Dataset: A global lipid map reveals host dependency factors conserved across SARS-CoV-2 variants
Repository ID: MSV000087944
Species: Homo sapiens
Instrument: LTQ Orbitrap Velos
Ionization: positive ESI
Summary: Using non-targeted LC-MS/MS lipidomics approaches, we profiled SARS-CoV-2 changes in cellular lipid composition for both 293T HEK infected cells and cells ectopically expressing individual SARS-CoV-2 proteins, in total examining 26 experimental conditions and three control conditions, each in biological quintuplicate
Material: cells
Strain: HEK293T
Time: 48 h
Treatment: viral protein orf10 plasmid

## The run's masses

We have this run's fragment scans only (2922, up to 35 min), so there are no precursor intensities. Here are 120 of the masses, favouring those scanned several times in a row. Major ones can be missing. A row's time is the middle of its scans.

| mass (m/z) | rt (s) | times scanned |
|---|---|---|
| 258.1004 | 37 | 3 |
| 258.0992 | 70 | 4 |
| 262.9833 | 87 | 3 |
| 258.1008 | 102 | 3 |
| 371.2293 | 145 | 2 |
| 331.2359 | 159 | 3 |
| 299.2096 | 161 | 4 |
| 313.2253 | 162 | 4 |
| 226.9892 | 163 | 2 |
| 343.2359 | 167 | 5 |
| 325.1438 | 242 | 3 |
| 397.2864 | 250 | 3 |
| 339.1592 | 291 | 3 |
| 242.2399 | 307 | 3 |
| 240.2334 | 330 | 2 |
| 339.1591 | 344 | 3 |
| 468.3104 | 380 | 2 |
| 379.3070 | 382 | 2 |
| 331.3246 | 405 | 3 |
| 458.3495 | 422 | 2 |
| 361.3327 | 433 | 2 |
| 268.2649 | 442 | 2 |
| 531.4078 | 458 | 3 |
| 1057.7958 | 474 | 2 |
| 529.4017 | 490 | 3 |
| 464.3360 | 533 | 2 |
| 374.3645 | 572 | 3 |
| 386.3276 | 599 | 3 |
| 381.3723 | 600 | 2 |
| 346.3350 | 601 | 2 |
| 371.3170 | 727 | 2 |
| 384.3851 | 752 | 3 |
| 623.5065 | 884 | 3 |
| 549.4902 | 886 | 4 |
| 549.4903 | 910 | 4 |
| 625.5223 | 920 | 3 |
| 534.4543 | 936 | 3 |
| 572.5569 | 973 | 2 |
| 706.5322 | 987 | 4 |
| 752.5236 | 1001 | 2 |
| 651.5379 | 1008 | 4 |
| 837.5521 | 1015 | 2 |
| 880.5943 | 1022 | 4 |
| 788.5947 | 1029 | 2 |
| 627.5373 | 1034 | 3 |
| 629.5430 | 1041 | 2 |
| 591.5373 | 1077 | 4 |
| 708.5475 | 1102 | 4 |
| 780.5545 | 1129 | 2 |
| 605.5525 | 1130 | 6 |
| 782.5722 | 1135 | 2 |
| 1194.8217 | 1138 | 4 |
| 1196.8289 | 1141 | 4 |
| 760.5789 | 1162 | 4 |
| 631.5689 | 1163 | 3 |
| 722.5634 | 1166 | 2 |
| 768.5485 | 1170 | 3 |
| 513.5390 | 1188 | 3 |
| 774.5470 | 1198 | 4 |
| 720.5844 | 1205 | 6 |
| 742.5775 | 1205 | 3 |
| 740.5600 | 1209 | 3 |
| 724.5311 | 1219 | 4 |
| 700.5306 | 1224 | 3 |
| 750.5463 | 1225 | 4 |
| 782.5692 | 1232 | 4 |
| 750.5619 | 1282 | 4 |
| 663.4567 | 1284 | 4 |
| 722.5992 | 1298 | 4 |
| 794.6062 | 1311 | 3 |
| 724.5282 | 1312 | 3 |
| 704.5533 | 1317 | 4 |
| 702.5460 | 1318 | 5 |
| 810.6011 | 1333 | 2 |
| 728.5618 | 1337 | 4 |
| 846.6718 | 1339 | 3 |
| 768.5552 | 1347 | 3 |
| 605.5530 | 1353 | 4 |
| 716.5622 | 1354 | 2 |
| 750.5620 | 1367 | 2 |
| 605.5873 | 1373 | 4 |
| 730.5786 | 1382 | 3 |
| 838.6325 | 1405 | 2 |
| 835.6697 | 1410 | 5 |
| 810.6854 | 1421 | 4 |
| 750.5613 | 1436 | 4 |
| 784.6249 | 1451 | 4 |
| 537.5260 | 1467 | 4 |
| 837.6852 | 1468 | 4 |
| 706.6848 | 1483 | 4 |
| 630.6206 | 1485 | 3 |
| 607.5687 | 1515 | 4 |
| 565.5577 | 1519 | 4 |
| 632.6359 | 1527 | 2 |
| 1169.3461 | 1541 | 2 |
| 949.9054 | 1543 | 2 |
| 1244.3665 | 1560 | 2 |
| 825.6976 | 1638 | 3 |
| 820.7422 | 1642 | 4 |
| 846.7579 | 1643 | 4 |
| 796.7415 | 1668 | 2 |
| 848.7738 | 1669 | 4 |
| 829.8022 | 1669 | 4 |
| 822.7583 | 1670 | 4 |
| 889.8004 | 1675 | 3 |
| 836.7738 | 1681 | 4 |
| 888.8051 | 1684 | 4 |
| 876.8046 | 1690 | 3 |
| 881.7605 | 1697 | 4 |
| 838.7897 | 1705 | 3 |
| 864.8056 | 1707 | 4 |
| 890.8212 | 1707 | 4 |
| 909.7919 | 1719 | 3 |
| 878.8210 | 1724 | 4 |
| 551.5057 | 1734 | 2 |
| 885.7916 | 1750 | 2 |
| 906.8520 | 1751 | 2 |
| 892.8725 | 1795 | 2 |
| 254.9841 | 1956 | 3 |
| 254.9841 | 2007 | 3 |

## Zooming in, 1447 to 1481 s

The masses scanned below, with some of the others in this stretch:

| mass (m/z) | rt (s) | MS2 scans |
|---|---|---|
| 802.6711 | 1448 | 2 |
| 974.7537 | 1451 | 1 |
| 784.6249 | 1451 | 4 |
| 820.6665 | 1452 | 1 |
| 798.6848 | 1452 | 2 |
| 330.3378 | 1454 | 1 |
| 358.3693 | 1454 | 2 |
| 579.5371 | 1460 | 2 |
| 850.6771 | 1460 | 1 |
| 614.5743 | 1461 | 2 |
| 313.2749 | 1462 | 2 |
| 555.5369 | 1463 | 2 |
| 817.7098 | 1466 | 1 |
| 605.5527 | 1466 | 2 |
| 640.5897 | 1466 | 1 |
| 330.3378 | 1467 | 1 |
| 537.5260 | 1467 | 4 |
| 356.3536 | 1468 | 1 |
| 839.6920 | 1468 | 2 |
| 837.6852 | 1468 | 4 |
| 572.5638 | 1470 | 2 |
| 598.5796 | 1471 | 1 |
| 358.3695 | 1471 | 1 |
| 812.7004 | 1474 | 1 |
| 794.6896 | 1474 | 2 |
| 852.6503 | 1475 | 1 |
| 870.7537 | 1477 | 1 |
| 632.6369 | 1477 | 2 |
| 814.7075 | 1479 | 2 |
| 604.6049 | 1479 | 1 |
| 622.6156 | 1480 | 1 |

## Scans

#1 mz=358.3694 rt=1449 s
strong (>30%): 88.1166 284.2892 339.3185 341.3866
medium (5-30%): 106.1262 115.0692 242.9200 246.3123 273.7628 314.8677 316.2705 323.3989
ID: Ion formula probably C22H48NO2+.

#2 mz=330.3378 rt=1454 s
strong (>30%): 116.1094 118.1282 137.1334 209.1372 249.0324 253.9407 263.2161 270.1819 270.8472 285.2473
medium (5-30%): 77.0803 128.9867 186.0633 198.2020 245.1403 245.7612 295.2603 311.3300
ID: Ion formula C20H44NO2+; adduct and structure open. This scan alone may not settle the call. Much of the strong signal is not assigned to this ion.

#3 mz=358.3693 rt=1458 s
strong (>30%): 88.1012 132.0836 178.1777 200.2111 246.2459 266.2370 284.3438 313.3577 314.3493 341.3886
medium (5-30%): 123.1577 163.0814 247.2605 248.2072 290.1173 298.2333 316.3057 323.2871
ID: Ion formula probably C22H48NO2+. Much of the strong signal is not assigned to this ion.

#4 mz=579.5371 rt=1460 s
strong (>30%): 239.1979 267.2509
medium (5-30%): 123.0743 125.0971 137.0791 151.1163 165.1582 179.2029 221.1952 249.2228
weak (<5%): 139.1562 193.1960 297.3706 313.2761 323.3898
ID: Ion formula C37H71O4+; adduct and structure open. This scan alone may not settle the call. Much of the strong signal is not assigned to this ion.

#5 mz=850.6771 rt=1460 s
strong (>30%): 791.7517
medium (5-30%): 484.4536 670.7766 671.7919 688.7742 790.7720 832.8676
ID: Ion formula probably C48H93NNaO9+. Another ion of the same compound would help confirm this.

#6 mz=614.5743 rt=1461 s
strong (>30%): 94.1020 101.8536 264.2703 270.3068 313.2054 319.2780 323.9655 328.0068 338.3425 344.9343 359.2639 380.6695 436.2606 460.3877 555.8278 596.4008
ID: Ion formula probably C37H76NO5+. This scan alone may not settle the call.

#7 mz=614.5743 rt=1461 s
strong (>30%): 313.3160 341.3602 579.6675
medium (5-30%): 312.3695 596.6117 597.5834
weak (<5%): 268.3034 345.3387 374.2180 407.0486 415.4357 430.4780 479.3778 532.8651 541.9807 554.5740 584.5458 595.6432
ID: Ion formula probably C37H76NO5+. This scan alone may not settle the call.

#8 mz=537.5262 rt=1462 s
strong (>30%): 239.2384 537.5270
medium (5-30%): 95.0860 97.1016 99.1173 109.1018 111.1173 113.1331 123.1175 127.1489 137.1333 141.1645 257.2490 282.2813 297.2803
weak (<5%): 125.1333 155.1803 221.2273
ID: Low-mass fragments fit 123.1175 C9H15+, 109.1018 C8H13+, 99.1173 C7H15+, 97.1016 C7H13+, 95.0860 C7H11+. Formula candidates: C35H69O3+, score 0.88. The first would be C35H68O3 as [M+H]+.

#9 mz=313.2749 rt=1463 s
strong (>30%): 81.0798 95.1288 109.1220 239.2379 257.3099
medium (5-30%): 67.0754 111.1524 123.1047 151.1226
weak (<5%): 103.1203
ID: Ion formula C19H37O3+; adduct and structure open. This scan alone may not settle the call. Much of the strong signal is not assigned to this ion.

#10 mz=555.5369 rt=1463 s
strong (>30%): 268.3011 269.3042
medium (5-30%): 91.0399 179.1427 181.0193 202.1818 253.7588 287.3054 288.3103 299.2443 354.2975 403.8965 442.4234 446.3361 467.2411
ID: Ion formula probably C35H71O4+. Another ion of the same compound would help confirm this. Much of the strong signal is not assigned to this ion.

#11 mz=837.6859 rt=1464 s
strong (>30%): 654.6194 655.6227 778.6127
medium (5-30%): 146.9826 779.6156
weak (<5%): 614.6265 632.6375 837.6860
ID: Likely formula C47H95N2O6P ([M+Na]+, ion C47H95N2NaO6P+). Confidence 0.99.

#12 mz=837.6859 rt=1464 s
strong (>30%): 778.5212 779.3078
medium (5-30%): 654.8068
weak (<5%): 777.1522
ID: Ion formula C47H95N2NaO6P+; adduct and structure open. This scan alone may not settle the call. Much of the strong signal is not assigned to this ion.

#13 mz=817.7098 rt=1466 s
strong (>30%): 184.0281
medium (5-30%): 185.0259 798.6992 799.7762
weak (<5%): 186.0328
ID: Ion formula probably C47H96N2O6P+. What was isolated is the M+2 isotope of that ion.

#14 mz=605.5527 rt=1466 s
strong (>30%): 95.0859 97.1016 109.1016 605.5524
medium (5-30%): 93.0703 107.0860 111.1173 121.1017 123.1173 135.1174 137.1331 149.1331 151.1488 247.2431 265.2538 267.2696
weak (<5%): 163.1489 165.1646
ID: Likely formula C39H74O5 ([M+H-H2O]+, ion C39H73O4+). Confidence 0.95. Likely class: Glycerolipids.

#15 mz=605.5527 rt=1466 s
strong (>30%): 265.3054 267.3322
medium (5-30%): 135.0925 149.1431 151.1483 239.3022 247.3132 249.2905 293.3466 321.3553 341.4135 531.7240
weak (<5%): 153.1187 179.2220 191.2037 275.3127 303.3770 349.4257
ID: Ion formula C39H73O4+; adduct and structure open. This scan alone may not settle the call. Much of the strong signal is not assigned to this ion.

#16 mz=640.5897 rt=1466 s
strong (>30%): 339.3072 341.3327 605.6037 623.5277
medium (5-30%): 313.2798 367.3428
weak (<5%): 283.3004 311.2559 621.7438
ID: Ion formula C39H78NO5+; adduct and structure open. This scan alone may not settle the call. Much of the strong signal is not assigned to this ion.

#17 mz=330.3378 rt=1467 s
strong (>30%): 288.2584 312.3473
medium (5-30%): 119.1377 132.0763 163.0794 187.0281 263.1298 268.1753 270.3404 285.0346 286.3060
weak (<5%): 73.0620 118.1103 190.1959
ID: Ion formula probably C20H44NO2+. Much of the strong signal is not assigned to this ion.

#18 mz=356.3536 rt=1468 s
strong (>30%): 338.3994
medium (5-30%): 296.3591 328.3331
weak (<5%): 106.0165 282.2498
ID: Ion formula C22H46NO2+; adduct and structure open. Much of the strong signal is not assigned to this ion.

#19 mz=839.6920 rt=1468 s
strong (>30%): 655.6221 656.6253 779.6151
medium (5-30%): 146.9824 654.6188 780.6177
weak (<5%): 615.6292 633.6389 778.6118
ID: A weak lead: SM 42:1;O2, C47H95N2O6P, [M+Na]+. What was isolated is the M+2 isotope of that ion. Confidence 0.53.

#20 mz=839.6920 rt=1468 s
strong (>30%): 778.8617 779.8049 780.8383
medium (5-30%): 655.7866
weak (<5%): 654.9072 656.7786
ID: Ion formula C47H95N2NaO6P+; adduct and structure open. What was isolated is the M+2 isotope of that ion.

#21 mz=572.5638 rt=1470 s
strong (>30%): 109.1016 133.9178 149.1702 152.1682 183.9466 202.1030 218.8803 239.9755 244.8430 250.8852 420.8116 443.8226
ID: Reads as inorganic or metal-containing ion. Confidence 0.65.

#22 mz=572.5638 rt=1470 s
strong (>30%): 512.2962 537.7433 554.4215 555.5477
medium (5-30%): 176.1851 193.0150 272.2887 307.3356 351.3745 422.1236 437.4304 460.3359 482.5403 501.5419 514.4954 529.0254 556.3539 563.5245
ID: Ion formula probably C35H74NO4+. This scan alone may not settle the call.

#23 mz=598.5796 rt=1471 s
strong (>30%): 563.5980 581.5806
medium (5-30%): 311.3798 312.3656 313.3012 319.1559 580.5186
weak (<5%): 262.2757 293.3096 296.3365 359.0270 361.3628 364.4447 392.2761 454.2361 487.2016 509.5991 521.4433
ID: Ion formula probably C37H76NO4+. Much of the strong signal is not assigned to this ion.

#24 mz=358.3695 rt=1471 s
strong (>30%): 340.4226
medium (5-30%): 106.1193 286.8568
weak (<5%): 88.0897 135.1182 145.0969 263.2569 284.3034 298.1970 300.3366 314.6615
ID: Ion formula probably C22H48NO2+. Much of the strong signal is not assigned to this ion.

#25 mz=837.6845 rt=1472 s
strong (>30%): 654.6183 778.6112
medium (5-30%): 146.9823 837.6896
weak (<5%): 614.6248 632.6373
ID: Mass differences fit C3H9N to 778.6112. Probably SM 42:1;O2, C47H95N2O6P, as [M+Na]+. Confidence 0.83.

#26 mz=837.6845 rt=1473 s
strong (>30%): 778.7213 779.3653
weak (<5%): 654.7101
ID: Ion formula C47H95N2NaO6P+; adduct and structure open. This scan alone may not settle the call. Much of the strong signal is not assigned to this ion.

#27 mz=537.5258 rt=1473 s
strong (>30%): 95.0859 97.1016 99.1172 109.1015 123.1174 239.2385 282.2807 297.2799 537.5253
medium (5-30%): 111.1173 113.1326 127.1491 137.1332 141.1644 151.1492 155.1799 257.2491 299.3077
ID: Low-mass fragments fit 123.1174 C9H15+, 109.1015 C8H13+, 99.1172 C7H15+, 97.1016 C7H13+, 95.0859 C7H11+. Formula candidates: C35H69O3+, score 0.76. The first would be C35H68O3 as [M+H]+.

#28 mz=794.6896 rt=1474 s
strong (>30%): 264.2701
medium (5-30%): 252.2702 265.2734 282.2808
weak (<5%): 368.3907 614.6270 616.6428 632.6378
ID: Likely formula C48H93NO8 ([M+H-H2O]+, ion C48H92NO7+). Confidence 0.99. Likely class: Sphingolipids.

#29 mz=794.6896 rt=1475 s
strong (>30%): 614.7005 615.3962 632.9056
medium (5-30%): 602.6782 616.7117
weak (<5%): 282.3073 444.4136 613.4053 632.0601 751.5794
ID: Ion formula C48H92NO7+; adduct and structure open. This scan alone may not settle the call. Much of the strong signal is not assigned to this ion.

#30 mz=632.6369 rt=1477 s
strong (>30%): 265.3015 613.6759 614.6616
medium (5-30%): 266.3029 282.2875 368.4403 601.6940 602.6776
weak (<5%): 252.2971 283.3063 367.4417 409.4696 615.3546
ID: Reads as inorganic or metal-containing ion. Confidence 0.80.

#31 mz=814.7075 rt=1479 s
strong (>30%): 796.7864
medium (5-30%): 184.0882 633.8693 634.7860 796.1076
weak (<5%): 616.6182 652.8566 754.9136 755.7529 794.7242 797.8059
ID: Ion formula probably C48H94NO8+. What was isolated is the M+2 isotope of that ion.

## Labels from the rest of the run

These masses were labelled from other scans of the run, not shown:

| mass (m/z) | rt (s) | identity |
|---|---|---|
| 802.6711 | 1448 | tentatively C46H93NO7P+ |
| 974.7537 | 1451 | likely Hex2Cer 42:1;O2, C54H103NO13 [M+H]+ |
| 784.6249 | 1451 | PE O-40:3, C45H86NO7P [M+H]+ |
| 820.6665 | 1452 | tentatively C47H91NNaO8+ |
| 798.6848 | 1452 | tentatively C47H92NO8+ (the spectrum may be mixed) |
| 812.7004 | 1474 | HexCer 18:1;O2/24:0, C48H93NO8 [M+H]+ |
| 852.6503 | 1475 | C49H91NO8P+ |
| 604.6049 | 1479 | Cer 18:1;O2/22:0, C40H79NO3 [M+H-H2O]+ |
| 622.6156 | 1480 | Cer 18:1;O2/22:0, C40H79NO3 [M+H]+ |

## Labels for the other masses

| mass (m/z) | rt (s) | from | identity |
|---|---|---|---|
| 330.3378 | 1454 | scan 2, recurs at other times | probably C20H44NO2+ (the spectrum may be mixed) (perhaps background, or a peak's tail) |
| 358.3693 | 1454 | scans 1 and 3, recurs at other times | tentatively C22H48NO2+ (perhaps background, or a peak's tail) |
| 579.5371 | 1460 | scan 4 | probably C37H71O4+ (the spectrum may be mixed) |
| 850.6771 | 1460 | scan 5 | tentatively C48H93NNaO9+ |
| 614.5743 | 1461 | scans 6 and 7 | tentatively C37H76NO5+ |
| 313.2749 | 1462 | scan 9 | probably C19H37O3+ (the spectrum may be mixed) |
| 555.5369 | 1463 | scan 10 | tentatively C35H71O4+ (the spectrum may be mixed) |
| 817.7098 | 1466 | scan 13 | perhaps an isotope peak of C47H96N2O6P+ |
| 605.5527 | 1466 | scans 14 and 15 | probably C39H74O5 [M+H-H2O]+ |
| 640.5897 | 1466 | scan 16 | probably C39H78NO5+ (the spectrum may be mixed) |
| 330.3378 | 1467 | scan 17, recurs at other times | tentatively C20H44NO2+ (the spectrum may be mixed) (perhaps background, or a peak's tail) |
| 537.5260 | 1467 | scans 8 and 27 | unknown |
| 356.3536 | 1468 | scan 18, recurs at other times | probably C22H46NO2+ (the spectrum may be mixed) (perhaps background, or a peak's tail) |
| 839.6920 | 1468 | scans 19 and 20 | perhaps an isotope peak of C47H95N2NaO6P+ |
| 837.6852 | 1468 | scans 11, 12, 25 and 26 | likely SM 42:1;O2, C47H95N2O6P [M+Na]+ |
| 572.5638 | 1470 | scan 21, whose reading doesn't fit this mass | unknown |
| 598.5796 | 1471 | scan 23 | tentatively C37H76NO4+ (the spectrum may be mixed) |
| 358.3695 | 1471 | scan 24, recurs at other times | tentatively C22H48NO2+ (the spectrum may be mixed) (perhaps background, or a peak's tail) |
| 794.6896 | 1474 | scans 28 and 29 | probably C48H93NO8 [M+H-H2O]+ |
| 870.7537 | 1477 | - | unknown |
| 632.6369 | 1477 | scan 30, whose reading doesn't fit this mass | unknown |
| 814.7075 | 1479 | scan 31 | perhaps an isotope peak of C48H94NO8+ |